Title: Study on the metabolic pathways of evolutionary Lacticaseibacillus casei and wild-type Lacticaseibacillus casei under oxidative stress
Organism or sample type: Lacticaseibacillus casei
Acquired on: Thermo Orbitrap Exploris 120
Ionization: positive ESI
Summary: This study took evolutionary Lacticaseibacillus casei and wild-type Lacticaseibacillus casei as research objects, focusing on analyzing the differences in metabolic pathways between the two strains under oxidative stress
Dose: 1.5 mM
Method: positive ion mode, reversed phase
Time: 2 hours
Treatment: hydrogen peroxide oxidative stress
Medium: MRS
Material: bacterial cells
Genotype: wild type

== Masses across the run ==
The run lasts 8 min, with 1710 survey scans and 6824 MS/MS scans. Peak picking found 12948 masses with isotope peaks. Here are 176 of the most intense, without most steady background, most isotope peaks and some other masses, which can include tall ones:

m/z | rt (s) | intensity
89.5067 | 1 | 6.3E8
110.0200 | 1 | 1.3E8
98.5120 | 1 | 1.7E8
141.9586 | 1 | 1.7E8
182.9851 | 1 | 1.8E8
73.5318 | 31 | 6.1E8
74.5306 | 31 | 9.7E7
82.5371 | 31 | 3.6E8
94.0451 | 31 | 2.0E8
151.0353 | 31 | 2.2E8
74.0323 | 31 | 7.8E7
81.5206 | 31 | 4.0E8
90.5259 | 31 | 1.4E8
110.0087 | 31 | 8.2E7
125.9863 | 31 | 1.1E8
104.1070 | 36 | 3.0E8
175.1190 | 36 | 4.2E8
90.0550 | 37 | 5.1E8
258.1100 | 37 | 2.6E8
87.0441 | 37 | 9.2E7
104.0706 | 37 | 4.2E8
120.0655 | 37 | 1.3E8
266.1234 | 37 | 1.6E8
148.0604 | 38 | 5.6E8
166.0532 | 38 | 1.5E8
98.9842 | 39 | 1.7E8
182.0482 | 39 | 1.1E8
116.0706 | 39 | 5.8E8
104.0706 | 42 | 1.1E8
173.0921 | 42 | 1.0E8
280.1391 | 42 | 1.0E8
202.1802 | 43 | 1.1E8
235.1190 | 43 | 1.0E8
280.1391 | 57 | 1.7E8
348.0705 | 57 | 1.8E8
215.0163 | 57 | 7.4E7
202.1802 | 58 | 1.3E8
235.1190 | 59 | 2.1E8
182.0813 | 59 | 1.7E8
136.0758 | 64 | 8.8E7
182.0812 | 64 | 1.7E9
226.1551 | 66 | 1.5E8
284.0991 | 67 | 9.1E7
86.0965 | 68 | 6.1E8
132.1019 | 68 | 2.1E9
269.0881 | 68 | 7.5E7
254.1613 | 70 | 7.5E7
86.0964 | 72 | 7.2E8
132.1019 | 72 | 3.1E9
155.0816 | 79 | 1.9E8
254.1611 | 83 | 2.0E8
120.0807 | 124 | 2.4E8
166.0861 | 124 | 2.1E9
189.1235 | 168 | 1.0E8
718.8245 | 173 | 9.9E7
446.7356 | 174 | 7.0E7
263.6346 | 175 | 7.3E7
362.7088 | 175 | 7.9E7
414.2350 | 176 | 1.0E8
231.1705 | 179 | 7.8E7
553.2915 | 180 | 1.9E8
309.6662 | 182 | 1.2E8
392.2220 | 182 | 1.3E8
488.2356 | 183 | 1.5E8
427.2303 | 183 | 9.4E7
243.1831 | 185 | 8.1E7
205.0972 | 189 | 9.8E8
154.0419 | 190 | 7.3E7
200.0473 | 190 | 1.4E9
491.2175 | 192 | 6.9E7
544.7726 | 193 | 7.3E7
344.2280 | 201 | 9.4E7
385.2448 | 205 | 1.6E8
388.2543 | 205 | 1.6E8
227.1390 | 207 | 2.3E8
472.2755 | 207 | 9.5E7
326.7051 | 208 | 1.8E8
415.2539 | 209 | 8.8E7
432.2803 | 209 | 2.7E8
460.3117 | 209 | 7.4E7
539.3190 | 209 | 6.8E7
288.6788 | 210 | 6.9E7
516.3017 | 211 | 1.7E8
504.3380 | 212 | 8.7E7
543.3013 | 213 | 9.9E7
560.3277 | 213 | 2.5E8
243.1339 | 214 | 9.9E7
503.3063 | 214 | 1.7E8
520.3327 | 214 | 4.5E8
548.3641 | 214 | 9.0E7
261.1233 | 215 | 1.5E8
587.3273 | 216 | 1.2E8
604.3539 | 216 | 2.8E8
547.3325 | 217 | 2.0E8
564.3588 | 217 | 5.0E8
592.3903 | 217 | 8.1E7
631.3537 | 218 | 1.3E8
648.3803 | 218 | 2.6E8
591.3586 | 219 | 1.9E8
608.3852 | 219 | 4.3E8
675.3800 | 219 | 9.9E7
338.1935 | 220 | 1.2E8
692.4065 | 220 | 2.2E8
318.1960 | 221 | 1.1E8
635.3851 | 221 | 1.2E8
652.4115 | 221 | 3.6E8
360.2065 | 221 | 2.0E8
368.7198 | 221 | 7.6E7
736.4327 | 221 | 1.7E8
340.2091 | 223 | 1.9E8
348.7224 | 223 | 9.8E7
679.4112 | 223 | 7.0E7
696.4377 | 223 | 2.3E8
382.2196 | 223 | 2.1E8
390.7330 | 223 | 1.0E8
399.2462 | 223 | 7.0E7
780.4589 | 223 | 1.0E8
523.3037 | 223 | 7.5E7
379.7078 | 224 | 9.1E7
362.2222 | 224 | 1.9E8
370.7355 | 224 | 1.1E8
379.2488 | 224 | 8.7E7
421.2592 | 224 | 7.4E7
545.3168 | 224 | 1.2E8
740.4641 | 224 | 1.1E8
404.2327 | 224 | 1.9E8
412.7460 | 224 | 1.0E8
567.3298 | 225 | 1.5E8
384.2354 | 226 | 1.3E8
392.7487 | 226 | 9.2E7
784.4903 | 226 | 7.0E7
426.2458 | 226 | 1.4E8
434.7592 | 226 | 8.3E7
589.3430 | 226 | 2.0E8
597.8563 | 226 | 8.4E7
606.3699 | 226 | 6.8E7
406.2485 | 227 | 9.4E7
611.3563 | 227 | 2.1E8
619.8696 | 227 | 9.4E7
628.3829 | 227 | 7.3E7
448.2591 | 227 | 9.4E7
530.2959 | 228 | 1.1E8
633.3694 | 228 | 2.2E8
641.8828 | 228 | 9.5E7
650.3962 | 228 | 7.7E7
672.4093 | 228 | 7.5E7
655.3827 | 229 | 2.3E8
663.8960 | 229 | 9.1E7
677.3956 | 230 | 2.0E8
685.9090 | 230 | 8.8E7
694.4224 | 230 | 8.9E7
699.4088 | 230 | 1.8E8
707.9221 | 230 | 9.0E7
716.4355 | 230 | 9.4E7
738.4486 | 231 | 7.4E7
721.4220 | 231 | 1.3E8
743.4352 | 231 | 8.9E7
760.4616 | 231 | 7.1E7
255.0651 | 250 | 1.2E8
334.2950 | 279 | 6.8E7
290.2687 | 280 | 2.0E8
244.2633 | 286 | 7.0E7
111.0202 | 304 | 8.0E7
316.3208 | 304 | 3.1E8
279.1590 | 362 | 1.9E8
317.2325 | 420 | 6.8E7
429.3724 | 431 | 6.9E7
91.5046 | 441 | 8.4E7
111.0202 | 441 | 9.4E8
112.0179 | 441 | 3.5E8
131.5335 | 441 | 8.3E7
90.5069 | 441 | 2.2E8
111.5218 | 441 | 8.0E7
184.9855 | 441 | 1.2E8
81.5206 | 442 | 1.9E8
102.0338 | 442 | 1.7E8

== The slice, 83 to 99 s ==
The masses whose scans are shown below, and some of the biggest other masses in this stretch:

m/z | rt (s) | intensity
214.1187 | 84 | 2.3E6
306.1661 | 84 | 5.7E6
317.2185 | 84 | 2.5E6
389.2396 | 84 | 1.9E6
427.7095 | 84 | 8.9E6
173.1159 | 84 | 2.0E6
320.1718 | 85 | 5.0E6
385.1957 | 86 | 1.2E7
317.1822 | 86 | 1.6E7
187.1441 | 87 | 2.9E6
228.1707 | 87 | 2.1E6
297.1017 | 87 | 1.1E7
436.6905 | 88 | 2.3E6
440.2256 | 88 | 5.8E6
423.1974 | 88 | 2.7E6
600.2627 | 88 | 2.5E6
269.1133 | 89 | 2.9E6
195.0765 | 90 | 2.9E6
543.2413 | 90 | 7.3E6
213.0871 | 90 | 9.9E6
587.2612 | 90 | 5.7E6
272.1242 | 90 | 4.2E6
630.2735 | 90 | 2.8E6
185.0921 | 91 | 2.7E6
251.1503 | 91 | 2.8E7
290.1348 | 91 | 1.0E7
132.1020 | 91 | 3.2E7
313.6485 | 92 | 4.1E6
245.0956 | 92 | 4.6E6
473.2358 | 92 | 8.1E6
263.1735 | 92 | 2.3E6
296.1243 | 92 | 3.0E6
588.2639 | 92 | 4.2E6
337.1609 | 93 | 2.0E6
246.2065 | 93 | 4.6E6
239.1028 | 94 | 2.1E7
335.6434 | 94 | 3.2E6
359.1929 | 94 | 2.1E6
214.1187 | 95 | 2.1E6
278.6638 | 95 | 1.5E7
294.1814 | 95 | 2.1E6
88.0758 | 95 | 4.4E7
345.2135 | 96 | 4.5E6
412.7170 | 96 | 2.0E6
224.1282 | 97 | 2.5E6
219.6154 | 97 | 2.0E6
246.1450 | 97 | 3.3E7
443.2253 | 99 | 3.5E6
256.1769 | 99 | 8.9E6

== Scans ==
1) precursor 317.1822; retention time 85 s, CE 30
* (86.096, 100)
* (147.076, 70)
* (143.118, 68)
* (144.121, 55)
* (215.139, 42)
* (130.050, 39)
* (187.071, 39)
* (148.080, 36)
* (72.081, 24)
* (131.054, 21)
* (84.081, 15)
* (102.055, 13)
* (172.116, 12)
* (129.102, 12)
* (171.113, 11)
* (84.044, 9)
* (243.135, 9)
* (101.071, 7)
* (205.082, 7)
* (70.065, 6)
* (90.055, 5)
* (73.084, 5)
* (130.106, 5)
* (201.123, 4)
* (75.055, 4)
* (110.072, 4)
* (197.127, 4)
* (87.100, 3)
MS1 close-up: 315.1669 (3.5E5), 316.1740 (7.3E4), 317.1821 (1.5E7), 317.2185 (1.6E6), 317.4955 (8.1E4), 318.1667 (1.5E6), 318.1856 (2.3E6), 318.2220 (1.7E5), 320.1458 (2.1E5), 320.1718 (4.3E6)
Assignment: Ion C13H25N4O5+, likely [M+H]+ of C13H24N4O5; structure open. Confidence 0.97.
Peak assignments:
243.135 = C11H19N2O4+ loss of C2H6N2O
215.139 = C10H19N2O3+
205.082 = C7H13N2O5+
201.123 = C9H17N2O3+
187.071 = C7H11N2O4+
171.113 = C8H15N2O2+
147.076 = C5H11N2O3+
143.118 = C7H15N2O+
130.050 = C5H8NO3+
129.102 = C6H13N2O+
102.055 = C4H8NO2+
101.071 = C4H9N2O+
90.055 = C3H8NO2+
86.096 = C5H12N+
84.081 = C5H10N+
84.044 = C4H6NO+
75.055 = C2H7N2O+
72.081 = C4H10N+
70.065 = C4H8N+

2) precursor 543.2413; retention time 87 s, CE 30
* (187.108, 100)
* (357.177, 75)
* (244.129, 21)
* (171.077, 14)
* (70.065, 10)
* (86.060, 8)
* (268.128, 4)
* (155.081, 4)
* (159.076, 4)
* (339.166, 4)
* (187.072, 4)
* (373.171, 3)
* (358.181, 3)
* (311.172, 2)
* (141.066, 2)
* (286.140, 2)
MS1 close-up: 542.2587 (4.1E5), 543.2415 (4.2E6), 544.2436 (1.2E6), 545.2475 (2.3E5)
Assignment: Ion C22H35N6O10+, likely [M+H]+ of C22H34N6O10; structure open. Confidence 0.94.
Peak assignments:
357.177 = C15H25N4O6+
268.128 = C12H18N3O4+
244.129 = C10H18N3O4+
187.108 = C8H15N2O3+
171.077 = C7H11N2O3+
155.081 = C7H11N2O2+
86.060 = C4H8NO+
70.065 = C4H8N+

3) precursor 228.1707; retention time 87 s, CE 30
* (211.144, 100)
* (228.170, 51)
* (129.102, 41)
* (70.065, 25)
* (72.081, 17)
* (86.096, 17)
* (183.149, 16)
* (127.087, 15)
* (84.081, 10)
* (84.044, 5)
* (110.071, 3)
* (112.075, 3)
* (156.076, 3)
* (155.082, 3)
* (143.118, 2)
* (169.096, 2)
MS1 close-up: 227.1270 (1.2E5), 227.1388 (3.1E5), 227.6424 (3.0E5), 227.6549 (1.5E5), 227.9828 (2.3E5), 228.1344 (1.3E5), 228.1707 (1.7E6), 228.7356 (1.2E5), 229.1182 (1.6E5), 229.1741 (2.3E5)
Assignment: Ion C11H22N3O2+, likely [M+H]+ of C11H21N3O2; structure open. Confidence 0.87.
Peak assignments:
228.170 = precursor
211.144 = C11H19N2O2+ loss of NH3
183.149 = C10H19N2O+ loss of CH3NO
129.102 = C6H13N2O+ loss of C5H9NO
127.087 = C6H11N2O+
86.096 = C5H12N+
84.081 = C5H10N+
84.044 = C4H6NO+
72.081 = C4H10N+
70.065 = C4H8N+
Chance of each structure for C11H21N3O2 [M+H]+:
3-(4-aminobutyl)-6-propan-2-ylpiperazine-2,5-dione, CC(C)C1NC(=O)C(CCCCN)NC1=O (in silico) (0.18)
something else (0.82)

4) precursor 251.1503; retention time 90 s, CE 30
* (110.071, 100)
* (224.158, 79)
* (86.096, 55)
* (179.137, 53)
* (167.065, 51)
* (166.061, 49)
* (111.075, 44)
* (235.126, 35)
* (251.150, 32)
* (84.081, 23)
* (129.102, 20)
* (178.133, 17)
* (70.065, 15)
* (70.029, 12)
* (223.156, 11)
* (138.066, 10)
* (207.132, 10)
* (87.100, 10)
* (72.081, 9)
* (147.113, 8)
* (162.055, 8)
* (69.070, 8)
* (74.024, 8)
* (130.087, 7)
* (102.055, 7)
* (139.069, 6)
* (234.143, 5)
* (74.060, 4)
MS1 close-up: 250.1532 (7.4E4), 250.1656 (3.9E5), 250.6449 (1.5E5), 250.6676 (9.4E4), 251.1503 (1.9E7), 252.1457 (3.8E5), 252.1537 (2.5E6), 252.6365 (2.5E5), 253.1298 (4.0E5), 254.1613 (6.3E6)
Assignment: Best ion formula, uncertain: C12H19N4O2+. Confidence 0.81. Class: Carboxylic acids and derivatives.
Peak assignments:
251.150 = precursor
223.156 = C11H19N4O+ loss of CO
178.133 = C10H16N3+ loss of C2H3NO2
166.061 = C7H8N3O2+ loss of C5H11N
162.055 = C9H8NO2+ loss of C3H11N3
147.113 = C6H15N2O2+
138.066 = C6H8N3O+
130.087 = C6H12NO2+
129.102 = C6H13N2O+
110.071 = C5H8N3+
102.055 = C4H8NO2+
86.096 = C5H12N+
84.081 = C5H10N+
74.060 = C3H8NO+
74.024 = C2H4NO2+
72.081 = C4H10N+
70.065 = C4H8N+
70.029 = C3H4NO+
69.070 = C5H9+

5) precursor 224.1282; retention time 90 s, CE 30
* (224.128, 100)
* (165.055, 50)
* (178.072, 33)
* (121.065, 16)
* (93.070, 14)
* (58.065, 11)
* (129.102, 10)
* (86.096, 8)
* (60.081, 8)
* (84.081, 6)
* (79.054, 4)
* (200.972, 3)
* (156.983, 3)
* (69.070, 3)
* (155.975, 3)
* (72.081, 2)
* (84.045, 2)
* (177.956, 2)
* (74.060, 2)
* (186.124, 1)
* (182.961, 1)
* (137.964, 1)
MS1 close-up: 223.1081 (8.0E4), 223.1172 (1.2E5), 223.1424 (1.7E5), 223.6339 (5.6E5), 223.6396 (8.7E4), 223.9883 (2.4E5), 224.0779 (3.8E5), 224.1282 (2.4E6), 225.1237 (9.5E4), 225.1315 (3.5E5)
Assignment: Composition C12H18NO3+; not identified further. This scan alone may not settle the call. Confidence 0.97.
Peak assignments:
224.128 = precursor
165.055 = C9H9O3+ loss of C3H9N
121.065 = C8H9O+
93.070 = C7H9+
86.096 = C5H12N+
84.081 = C5H10N+
84.045 = C4H6NO+
79.054 = C6H7+
72.081 = C4H10N+
69.070 = C5H9+
60.081 = C3H10N+
58.065 = C3H8N+

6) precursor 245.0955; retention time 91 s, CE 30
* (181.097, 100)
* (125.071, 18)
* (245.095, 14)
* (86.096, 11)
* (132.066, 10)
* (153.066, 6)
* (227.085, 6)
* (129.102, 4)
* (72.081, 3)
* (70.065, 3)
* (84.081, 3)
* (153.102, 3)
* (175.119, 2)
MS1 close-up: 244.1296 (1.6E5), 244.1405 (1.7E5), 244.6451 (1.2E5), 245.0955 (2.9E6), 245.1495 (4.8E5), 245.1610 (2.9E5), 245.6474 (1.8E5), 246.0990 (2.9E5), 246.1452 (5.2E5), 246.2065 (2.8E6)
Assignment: [M+H]+ of C10H16N2O3S; a weak lead is Cyclo(L-Pro-OMet), C[S+]([O-])CCC1NC(=O)C2CCCN2C1=O or something close to it. Confidence 0.62. Class: Carboxylic acids and derivatives.
Peak assignments:
245.095 = precursor
227.085 = C10H15N2O2S+ loss of H2O
181.097 = C9H13N2O2+ loss of CH4OS
153.066 = C7H9N2O2+ loss of C3H8OS
132.066 = C5H10NO3+
129.102 = C6H13N2O+
125.071 = C6H9N2O+
86.096 = C5H12N+

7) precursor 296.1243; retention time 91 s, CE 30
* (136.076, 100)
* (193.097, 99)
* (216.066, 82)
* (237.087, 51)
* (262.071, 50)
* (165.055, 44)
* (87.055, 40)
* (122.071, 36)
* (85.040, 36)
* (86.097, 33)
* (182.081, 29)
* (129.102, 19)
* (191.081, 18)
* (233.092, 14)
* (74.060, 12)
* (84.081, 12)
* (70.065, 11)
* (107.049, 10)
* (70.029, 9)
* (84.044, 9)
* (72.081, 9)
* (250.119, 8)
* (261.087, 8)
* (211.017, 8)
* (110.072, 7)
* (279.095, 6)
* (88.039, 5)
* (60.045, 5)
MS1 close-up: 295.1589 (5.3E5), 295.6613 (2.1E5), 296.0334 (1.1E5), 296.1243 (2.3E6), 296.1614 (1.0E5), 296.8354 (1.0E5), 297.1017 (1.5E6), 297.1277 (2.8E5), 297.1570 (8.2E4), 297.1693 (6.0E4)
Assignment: Likely Asparaginyl-Tyrosine, NC(=O)CC(N)C(=O)NC(Cc1ccc(O)cc1)C(=O)O or a close isomer (C13H17N3O5, [M+H]+). Confidence 0.73. Class: Carboxylic acids and derivatives.
Peak assignments:
261.087 = C13H13N2O4+ loss of H2O + NH3
250.119 = C12H16N3O3+ loss of CH2O2
237.087 = C11H13N2O4+ loss of C2H5NO
233.092 = C12H13N2O3+ loss of CH5NO2
216.066 = C12H10NO3+
193.097 = C10H13N2O2+
191.081 = C10H11N2O2+
182.081 = C9H12NO3+
165.055 = C9H9O3+
136.076 = C8H10NO+
129.102 = C6H13N2O+
122.071 = C6H8N3+
110.072 = C5H8N3+
107.049 = C7H7O+
88.039 = C3H6NO2+
87.055 = C3H7N2O+
86.097 = C5H12N+
85.040 = C3H5N2O+
84.081 = C5H10N+
84.044 = C4H6NO+
74.060 = C3H8NO+
72.081 = C4H10N+
70.065 = C4H8N+
70.029 = C3H4NO+
60.045 = C2H6NO+

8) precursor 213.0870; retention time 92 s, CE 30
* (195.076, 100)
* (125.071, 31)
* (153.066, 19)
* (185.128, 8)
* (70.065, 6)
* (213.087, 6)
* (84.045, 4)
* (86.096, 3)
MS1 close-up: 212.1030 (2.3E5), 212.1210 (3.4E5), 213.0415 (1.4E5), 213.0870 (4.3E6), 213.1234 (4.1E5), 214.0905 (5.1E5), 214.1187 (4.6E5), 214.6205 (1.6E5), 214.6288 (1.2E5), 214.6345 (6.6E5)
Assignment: [M+H]+ of C9H12N2O4; a weak lead is O=C(O)CC1NC(=O)C2CCCN2C1=O or something close to it. Confidence 0.57.
Peak assignments:
213.087 = precursor
195.076 = C9H11N2O3+ loss of H2O
153.066 = C7H9N2O2+ loss of C2H4O2
125.071 = C6H9N2O+ loss of C3H4O3
70.065 = C4H8N+

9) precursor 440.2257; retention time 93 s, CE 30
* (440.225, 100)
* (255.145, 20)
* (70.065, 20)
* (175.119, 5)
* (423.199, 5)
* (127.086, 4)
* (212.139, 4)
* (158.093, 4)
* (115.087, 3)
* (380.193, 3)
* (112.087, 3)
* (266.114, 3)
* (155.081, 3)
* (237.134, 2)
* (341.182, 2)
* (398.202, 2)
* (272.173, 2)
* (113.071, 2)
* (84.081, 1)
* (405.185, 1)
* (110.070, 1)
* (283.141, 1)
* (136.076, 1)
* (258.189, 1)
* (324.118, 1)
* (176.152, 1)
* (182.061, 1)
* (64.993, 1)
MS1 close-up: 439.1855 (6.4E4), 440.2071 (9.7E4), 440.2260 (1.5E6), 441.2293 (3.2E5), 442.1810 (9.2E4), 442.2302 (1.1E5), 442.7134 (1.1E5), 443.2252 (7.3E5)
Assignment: Ion C18H30N7O6+, likely [M+H]+ of C18H29N7O6; structure open. Confidence 0.96. Class: Polypeptides.
Peak assignments:
440.225 = precursor
423.199 = C18H27N6O6+ loss of NH3
398.202 = C17H28N5O6+ loss of CH2N2
380.193 = C17H26N5O5+ loss of CH4N2O
341.182 = C15H25N4O5+ loss of C3H5N3O
283.141 = C12H19N4O4+
266.114 = C12H16N3O4+
255.145 = C11H19N4O3+
237.134 = C11H17N4O2+
212.139 = C10H18N3O2+
182.061 = C12H8NO+
175.119 = C6H15N4O2+
158.093 = C6H12N3O2+
155.081 = C7H11N2O2+
136.076 = C8H10NO+
127.086 = C6H11N2O+
115.087 = C5H11N2O+
113.071 = C5H9N2O+
112.087 = C5H10N3+
110.070 = C5H8N3+
84.081 = C5H10N+
70.065 = C4H8N+
Chance of each structure for C18H29N7O6 [M+H]+:
N=C(N)NCCCC(NC(=O)C1CCCN1C(=O)CNC(=O)C1CCC(=O)N1)C(=O)O (in silico) (0.11)
something else (0.89)

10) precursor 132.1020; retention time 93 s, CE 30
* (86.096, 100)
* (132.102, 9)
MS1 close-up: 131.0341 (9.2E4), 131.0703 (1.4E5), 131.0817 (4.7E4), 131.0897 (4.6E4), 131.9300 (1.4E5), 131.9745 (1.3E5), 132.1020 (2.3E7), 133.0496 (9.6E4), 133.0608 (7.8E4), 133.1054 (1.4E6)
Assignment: Composition C6H14NO2+; not identified further. Confidence 1.00. Class: Carboxylic acids and derivatives. Possibly formed in the source.
Peak assignments:
132.102 = precursor
86.096 = C5H12N+ loss of CH2O2

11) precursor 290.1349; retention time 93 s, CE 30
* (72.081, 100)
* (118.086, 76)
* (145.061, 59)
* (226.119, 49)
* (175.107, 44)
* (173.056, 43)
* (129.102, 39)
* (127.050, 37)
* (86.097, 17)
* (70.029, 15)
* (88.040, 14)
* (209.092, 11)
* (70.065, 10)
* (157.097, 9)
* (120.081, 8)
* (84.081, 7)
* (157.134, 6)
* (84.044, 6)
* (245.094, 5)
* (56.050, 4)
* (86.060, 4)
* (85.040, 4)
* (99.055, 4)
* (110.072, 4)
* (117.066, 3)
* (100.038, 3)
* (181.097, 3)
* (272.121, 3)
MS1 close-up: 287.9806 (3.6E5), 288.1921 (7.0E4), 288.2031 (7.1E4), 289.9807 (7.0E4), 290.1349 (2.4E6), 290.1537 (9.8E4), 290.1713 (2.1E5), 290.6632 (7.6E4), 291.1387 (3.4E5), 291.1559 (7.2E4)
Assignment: Ion C11H20N3O6+, likely [M+H]+ of C11H19N3O6; structure open. Confidence 0.99.
Peak assignments:
226.119 = C10H16N3O3+ loss of CH2O2 + H2O
209.092 = C10H13N2O3+
175.107 = C7H15N2O3+
173.056 = C6H9N2O4+
157.134 = C8H17N2O+
157.097 = C7H13N2O2+
145.061 = C5H9N2O3+
129.102 = C6H13N2O+
127.050 = C5H7N2O2+
120.081 = C8H10N+
118.086 = C5H12NO2+
88.040 = C3H6NO2+
86.097 = C5H12N+
84.081 = C5H10N+
84.044 = C4H6NO+
72.081 = C4H10N+
70.065 = C4H8N+
70.029 = C3H4NO+
56.050 = C3H6N+
Chance of each structure for C11H19N3O6 [M+H]+:
Asp-Gly-Val, CC(C)C(NC(=O)CNC(=O)C(N)CC(=O)O)C(=O)O (0.43)
something else (0.57)

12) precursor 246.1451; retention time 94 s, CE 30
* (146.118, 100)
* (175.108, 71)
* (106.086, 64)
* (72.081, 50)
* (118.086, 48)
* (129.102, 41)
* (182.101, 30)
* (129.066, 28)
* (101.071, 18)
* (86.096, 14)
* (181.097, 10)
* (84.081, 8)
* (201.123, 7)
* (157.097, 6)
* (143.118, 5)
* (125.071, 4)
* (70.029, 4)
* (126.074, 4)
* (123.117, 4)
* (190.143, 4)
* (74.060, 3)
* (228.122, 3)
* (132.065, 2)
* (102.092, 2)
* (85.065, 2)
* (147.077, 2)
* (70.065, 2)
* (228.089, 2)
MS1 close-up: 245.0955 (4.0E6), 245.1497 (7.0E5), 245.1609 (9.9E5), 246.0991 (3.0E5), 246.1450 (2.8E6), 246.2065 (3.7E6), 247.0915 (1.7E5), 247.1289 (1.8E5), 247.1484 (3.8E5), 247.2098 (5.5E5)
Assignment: [M+H]+ of C10H19N3O4; a weak lead is Ala-Gly-Val, CC(N)C(=O)NCC(=O)NC(C(=O)O)C(C)C or something close to it. Confidence 0.52. The spectrum may be mixed.
Peak assignments:
201.123 = C9H17N2O3+ loss of CH3NO
181.097 = C9H13N2O2+
175.108 = C7H15N2O3+ loss of C3H5NO
157.097 = C7H13N2O2+ loss of C3H7NO2
146.118 = C7H16NO2+
143.118 = C7H15N2O+
129.102 = C6H13N2O+
129.066 = C5H9N2O2+
125.071 = C6H9N2O+
118.086 = C5H12NO2+
106.086 = C4H12NO2+
101.071 = C4H9N2O+
86.096 = C5H12N+
84.081 = C5H10N+
72.081 = C4H10N+

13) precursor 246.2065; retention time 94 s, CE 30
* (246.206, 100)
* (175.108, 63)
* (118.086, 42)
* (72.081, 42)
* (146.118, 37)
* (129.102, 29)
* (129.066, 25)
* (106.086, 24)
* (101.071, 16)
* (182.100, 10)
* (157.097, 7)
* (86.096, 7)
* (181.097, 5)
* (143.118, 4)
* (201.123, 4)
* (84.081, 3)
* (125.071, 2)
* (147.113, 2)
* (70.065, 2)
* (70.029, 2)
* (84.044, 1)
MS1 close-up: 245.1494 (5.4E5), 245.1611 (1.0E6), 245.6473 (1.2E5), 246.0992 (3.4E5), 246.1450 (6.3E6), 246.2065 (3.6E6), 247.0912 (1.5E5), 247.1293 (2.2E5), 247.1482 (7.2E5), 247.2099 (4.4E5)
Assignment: Composition C13H28NO3+; not identified further. This scan alone may not settle the call. The spectrum may be mixed.

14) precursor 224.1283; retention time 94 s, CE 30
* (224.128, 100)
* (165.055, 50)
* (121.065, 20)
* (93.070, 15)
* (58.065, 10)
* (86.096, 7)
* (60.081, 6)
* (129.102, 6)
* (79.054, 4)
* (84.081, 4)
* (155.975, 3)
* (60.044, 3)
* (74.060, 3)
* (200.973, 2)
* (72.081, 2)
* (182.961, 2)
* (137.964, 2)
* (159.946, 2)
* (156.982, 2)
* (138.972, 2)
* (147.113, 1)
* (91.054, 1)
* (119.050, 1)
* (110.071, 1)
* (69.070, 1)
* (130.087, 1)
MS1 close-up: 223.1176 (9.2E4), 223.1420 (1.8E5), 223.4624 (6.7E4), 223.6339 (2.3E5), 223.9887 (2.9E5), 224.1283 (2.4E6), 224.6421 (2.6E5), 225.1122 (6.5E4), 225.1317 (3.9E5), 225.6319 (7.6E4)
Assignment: Composition C12H18NO3+; not identified further. Confidence 1.00.
Peak assignments:
224.128 = precursor
165.055 = C9H9O3+ loss of C3H9N
121.065 = C8H9O+
93.070 = C7H9+
86.096 = C5H12N+
84.081 = C5H10N+
79.054 = C6H7+
74.060 = C3H8NO+
72.081 = C4H10N+
60.081 = C3H10N+
60.044 = C2H6NO+
58.065 = C3H8N+

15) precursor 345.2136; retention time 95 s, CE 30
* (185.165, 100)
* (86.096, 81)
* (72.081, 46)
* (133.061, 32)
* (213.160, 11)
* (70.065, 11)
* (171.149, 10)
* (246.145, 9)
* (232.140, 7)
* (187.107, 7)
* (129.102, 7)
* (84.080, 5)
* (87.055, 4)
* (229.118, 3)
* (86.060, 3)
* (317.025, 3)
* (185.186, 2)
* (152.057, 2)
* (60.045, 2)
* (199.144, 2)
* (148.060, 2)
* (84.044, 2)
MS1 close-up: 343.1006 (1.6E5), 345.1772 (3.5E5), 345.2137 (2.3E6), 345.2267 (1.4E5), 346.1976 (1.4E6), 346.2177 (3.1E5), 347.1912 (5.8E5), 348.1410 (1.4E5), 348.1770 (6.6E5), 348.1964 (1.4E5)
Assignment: Ion C15H29N4O5+, likely [M+H]+ of C15H28N4O5; structure open. Confidence 0.98. Class: Polypeptides.
Peak assignments:
246.145 = C10H20N3O4+ loss of C5H9NO
213.160 = C11H21N2O2+
187.107 = C8H15N2O3+
185.165 = C10H21N2O+
171.149 = C9H19N2O+
133.061 = C4H9N2O3+
129.102 = C6H13N2O+
86.096 = C5H12N+
84.080 = C5H10N+
72.081 = C4H10N+
70.065 = C4H8N+
Chance of each structure for C15H28N4O5 [M+H]+:
Val-Leu-Asn, CC(C)CC(NC(=O)C(N)C(C)C)C(=O)NC(CC(N)=O)C(=O)O (0.21)
Val-Ile-Asn, CCC(C)C(NC(=O)C(N)C(C)C)C(=O)NC(CC(N)=O)C(=O)O (0.08)
something else (0.71)

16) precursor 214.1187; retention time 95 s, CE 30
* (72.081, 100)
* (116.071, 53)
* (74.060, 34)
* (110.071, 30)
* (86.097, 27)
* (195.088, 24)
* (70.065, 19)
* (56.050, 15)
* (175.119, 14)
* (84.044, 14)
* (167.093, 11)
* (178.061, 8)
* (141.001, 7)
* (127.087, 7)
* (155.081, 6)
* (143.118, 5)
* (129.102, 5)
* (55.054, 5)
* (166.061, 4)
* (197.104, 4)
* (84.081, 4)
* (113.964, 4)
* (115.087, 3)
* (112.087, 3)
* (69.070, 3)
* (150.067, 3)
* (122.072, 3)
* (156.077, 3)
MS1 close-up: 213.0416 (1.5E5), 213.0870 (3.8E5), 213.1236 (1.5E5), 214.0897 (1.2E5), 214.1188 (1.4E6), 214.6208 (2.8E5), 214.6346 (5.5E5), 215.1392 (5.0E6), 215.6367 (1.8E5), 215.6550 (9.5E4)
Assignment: Composition C9H16N3O3+; not identified further. Confidence 0.94.
Peak assignments:
166.061 = C7H8N3O2+
155.081 = C7H11N2O2+ loss of C2H5NO
143.118 = C7H15N2O+ loss of C2HNO2
129.102 = C6H13N2O+ loss of C3H3NO2
127.087 = C6H11N2O+ loss of C3H5NO2
116.071 = C5H10NO2+ loss of C4H6N2O
110.071 = C5H8N3+
86.097 = C5H12N+
84.044 = C4H6NO+
74.060 = C3H8NO+
72.081 = C4H10N+
70.065 = C4H8N+
56.050 = C3H6N+
55.054 = C4H7+

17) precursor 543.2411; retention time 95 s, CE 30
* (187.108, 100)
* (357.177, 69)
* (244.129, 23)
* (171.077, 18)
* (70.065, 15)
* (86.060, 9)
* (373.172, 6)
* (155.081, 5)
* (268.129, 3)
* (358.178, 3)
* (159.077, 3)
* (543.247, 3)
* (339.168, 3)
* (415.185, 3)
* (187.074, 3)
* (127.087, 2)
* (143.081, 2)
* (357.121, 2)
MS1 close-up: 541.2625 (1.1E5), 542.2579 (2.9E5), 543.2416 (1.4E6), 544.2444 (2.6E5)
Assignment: Ion C22H35N6O10+, likely [M+H]+ of C22H34N6O10; structure open. Confidence 0.94.
Peak assignments:
543.247 = precursor
373.172 = C15H25N4O7+
357.177 = C15H25N4O6+
244.129 = C10H18N3O4+
187.108 = C8H15N2O3+
171.077 = C7H11N2O3+
155.081 = C7H11N2O2+
86.060 = C4H8NO+
70.065 = C4H8N+

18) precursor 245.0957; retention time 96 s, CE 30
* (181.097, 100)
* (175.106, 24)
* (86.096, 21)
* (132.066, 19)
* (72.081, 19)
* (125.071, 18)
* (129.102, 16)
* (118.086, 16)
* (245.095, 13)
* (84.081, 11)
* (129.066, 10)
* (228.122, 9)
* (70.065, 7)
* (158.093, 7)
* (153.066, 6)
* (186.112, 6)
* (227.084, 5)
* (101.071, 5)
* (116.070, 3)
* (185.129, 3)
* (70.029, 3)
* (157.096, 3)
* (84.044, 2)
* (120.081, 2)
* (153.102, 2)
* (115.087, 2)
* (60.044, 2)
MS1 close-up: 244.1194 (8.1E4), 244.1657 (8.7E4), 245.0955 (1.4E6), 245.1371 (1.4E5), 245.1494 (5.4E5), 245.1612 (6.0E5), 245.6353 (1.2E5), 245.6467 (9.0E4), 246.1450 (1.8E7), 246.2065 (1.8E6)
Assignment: Ion C10H17N2O3S+, likely [M+H]+ of C10H16N2O3S; structure open. Confidence 0.94. Class: Carboxylic acids and derivatives.
Peak assignments:
245.095 = precursor
186.112 = C9H16NO3+ loss of CHNS
181.097 = C9H13N2O2+ loss of CH4OS
153.066 = C7H9N2O2+ loss of C3H8OS
132.066 = C5H10NO3+
129.102 = C6H13N2O+
129.066 = C5H9N2O2+
125.071 = C6H9N2O+
118.086 = C5H12NO2+
101.071 = C4H9N2O+
86.096 = C5H12N+
84.081 = C5H10N+
72.081 = C4H10N+
70.065 = C4H8N+
Chance of each structure for C10H16N2O3S [M+H]+:
Cyclo(L-Pro-OMet), C[S+]([O-])CCC1NC(=O)C2CCCN2C1=O (0.24)
something else (0.76)

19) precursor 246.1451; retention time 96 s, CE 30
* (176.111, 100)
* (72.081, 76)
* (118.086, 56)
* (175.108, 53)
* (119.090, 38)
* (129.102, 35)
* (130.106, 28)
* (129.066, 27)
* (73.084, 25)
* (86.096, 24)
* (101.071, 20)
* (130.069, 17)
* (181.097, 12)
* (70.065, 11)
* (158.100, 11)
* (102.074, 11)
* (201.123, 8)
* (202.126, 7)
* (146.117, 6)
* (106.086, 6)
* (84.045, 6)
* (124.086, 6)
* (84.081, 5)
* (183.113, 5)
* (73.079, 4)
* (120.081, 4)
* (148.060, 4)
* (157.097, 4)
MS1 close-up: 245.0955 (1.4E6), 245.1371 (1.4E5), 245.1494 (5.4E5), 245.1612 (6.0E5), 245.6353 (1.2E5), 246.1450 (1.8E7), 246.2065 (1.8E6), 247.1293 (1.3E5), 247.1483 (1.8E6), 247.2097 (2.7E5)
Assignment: Ion C10H20N3O4+, likely [M+H]+ of C10H19N3O4; structure open. Confidence 1.00.
Peak assignments:
201.123 = C9H17N2O3+ loss of CH3NO
183.113 = C9H15N2O2+ loss of CH5NO2
181.097 = C9H13N2O2+
175.108 = C7H15N2O3+ loss of C3H5NO
146.117 = C7H16NO2+
129.102 = C6H13N2O+
129.066 = C5H9N2O2+
124.086 = C6H10N3+
118.086 = C5H12NO2+
106.086 = C4H12NO2+
101.071 = C4H9N2O+
86.096 = C5H12N+
84.081 = C5H10N+
84.045 = C4H6NO+
72.081 = C4H10N+
70.065 = C4H8N+
Chance of each structure for C10H19N3O4 [M+H]+:
Ala-Gly-Val, CC(N)C(=O)NCC(=O)NC(C(=O)O)C(C)C (0.40)
something else (0.60)

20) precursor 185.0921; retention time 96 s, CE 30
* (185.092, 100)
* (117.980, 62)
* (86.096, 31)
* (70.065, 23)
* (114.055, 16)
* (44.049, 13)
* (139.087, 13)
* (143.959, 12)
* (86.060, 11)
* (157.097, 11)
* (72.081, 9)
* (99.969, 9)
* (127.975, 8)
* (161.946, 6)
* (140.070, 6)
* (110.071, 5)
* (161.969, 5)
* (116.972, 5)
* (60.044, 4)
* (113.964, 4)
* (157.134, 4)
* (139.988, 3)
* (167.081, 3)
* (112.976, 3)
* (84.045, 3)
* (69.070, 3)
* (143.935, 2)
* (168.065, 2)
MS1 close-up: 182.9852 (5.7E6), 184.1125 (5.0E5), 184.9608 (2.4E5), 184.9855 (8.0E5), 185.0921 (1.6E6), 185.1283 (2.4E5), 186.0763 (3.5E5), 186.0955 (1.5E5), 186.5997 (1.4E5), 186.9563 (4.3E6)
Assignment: Ion C8H13N2O3+, likely [M+H]+ of C8H12N2O3; structure open. Confidence 0.72.
Peak assignments:
185.092 = precursor
167.081 = C8H11N2O2+ loss of H2O
157.097 = C7H13N2O2+ loss of CO
140.070 = C7H10NO2+ loss of CH3NO
139.087 = C7H11N2O+ loss of CH2O2
114.055 = C5H8NO2+ loss of C3H5NO
86.096 = C5H12N+ loss of C3HNO3
86.060 = C4H8NO+ loss of C4H5NO2
84.045 = C4H6NO+
72.081 = C4H10N+
70.065 = C4H8N+
69.070 = C5H9+
60.044 = C2H6NO+
44.049 = C2H6N+
Chance of each structure for C8H12N2O3 [M+H]+:
S,R,R-cyclo(Ala, OHPro), CC1N=C(O)C2CC(O)CN2C1=O (0.26)
O=C1NC(CO)C(=O)N2CCCC12 (0.06)
something else (0.68)

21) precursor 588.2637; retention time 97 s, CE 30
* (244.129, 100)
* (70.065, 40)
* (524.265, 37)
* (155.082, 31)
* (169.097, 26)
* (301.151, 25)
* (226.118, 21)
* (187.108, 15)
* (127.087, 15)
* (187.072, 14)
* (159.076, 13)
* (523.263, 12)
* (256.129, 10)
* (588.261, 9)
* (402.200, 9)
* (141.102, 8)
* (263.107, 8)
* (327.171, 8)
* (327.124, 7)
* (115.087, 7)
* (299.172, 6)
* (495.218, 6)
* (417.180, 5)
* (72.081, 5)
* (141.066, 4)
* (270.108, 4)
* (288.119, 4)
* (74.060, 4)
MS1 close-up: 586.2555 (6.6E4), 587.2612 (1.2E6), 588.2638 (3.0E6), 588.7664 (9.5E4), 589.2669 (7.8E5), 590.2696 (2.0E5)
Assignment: Best ion formula, uncertain: C23H38N7O11+. Confidence 0.52.
Peak assignments:
588.261 = precursor
495.218 = C21H31N6O8+ loss of C2H7NO3
327.171 = C19H23N2O3+
301.151 = C12H21N4O5+
299.172 = C13H23N4O4+
263.107 = C18H15O2+
256.129 = C11H18N3O4+
244.129 = C10H18N3O4+
226.118 = C10H16N3O3+
187.108 = C8H15N2O3+
169.097 = C8H13N2O2+
159.076 = C6H11N2O3+
155.082 = C7H11N2O2+
141.102 = C7H13N2O+
141.066 = C6H9N2O2+
127.087 = C6H11N2O+
115.087 = C5H11N2O+
72.081 = C4H10N+
70.065 = C4H8N+

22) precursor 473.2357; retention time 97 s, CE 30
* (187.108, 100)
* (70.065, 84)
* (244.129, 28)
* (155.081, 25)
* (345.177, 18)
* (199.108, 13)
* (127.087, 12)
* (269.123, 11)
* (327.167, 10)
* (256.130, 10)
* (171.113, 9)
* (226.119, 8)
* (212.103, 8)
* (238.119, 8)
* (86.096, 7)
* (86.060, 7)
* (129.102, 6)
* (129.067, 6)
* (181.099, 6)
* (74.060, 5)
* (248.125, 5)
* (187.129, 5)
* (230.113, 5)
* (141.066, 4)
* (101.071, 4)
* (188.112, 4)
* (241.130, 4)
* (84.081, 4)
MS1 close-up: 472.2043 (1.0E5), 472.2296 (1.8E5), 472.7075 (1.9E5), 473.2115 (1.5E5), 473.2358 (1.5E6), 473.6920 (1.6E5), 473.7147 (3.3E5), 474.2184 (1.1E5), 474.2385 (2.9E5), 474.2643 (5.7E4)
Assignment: Ion C19H33N6O8+, likely [M+H]+ of C19H32N6O8; structure open. Confidence 0.92. Class: Polypeptides.
Peak assignments:
345.177 = C14H25N4O6+
327.167 = C14H23N4O5+
269.123 = C10H21O8+
248.125 = C9H18N3O5+
244.129 = C10H18N3O4+
241.130 = C10H17N4O3+
238.119 = C11H16N3O3+
230.113 = C9H16N3O4+
226.119 = C10H16N3O3+
212.103 = C9H14N3O3+
199.108 = C9H15N2O3+
187.108 = C8H15N2O3+
171.113 = C8H15N2O2+
155.081 = C7H11N2O2+
141.066 = C6H9N2O2+
129.102 = C6H13N2O+
129.067 = C5H9N2O2+
127.087 = C6H11N2O+
101.071 = C4H9N2O+
86.096 = C5H12N+
86.060 = C4H8NO+
74.060 = C3H8NO+
70.065 = C4H8N+

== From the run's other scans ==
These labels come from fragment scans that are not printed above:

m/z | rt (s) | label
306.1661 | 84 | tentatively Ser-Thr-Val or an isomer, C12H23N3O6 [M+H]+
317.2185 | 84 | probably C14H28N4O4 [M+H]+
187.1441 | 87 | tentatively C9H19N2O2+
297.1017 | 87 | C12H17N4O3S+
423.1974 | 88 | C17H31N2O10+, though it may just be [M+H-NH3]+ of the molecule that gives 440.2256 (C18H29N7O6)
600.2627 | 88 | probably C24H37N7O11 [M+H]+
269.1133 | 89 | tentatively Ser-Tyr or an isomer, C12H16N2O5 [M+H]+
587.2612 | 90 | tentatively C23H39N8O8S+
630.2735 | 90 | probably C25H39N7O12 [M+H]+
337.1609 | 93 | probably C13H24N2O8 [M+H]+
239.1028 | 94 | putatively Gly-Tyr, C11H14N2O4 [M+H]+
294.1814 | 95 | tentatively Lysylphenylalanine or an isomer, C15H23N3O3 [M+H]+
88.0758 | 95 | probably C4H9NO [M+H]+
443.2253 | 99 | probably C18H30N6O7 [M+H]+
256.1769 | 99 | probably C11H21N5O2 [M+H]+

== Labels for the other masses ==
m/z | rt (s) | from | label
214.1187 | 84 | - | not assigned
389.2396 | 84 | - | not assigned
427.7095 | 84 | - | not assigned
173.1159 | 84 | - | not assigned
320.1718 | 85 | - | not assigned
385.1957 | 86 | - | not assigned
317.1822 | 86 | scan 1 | probably C13H24N4O5 [M+H]+
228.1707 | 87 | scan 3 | probably C11H21N3O2 [M+H]+
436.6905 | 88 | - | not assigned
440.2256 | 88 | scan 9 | probably C18H29N7O6 [M+H]+
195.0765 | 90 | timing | probably [M+H-H2O]+ of the molecule that gives 213.0871 (tentatively O=C(O)CC1NC(=O)C2CCCN2C1=O or an isomer)
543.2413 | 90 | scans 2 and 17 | probably C22H34N6O10 [M+H]+
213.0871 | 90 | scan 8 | tentatively O=C(O)CC1NC(=O)C2CCCN2C1=O or an isomer, C9H12N2O4 [M+H]+
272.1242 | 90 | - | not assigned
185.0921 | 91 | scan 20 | probably C8H12N2O3 [M+H]+
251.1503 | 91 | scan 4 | tentatively C12H19N4O2+
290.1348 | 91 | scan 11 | probably C11H19N3O6 [M+H]+
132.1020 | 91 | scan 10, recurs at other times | C6H14NO2+ (perhaps background, or a peak's tail)
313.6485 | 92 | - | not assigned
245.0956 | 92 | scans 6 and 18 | tentatively Cyclo(L-Pro-OMet) or an isomer, C10H16N2O3S [M+H]+
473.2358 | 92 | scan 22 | probably C19H32N6O8 [M+H]+
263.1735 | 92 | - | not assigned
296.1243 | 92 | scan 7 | likely Asparaginyl-Tyrosine or an isomer, C13H17N3O5 [M+H]+
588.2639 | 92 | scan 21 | tentatively C23H38N7O11+
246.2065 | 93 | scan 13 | probably C13H28NO3+ (the spectrum may be mixed)
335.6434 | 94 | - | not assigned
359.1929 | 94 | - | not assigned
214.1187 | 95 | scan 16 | C9H16N3O3+
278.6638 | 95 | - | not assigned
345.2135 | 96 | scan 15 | probably C15H28N4O5 [M+H]+
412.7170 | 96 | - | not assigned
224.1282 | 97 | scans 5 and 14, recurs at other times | probably C12H18NO3+ (perhaps background, or a peak's tail)
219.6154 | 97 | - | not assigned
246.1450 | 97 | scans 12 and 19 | tentatively Ala-Gly-Val or an isomer, C10H19N3O4 [M+H]+ (the spectrum may be mixed)

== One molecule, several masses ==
- At 90 s, 2 masses probably come from one molecule, tentatively O=C(O)CC1NC(=O)C2CCCN2C1=O or an isomer (C9H12N2O4): 213.0871 [M+H]+ and 195.0765 [M+H-H2O]+.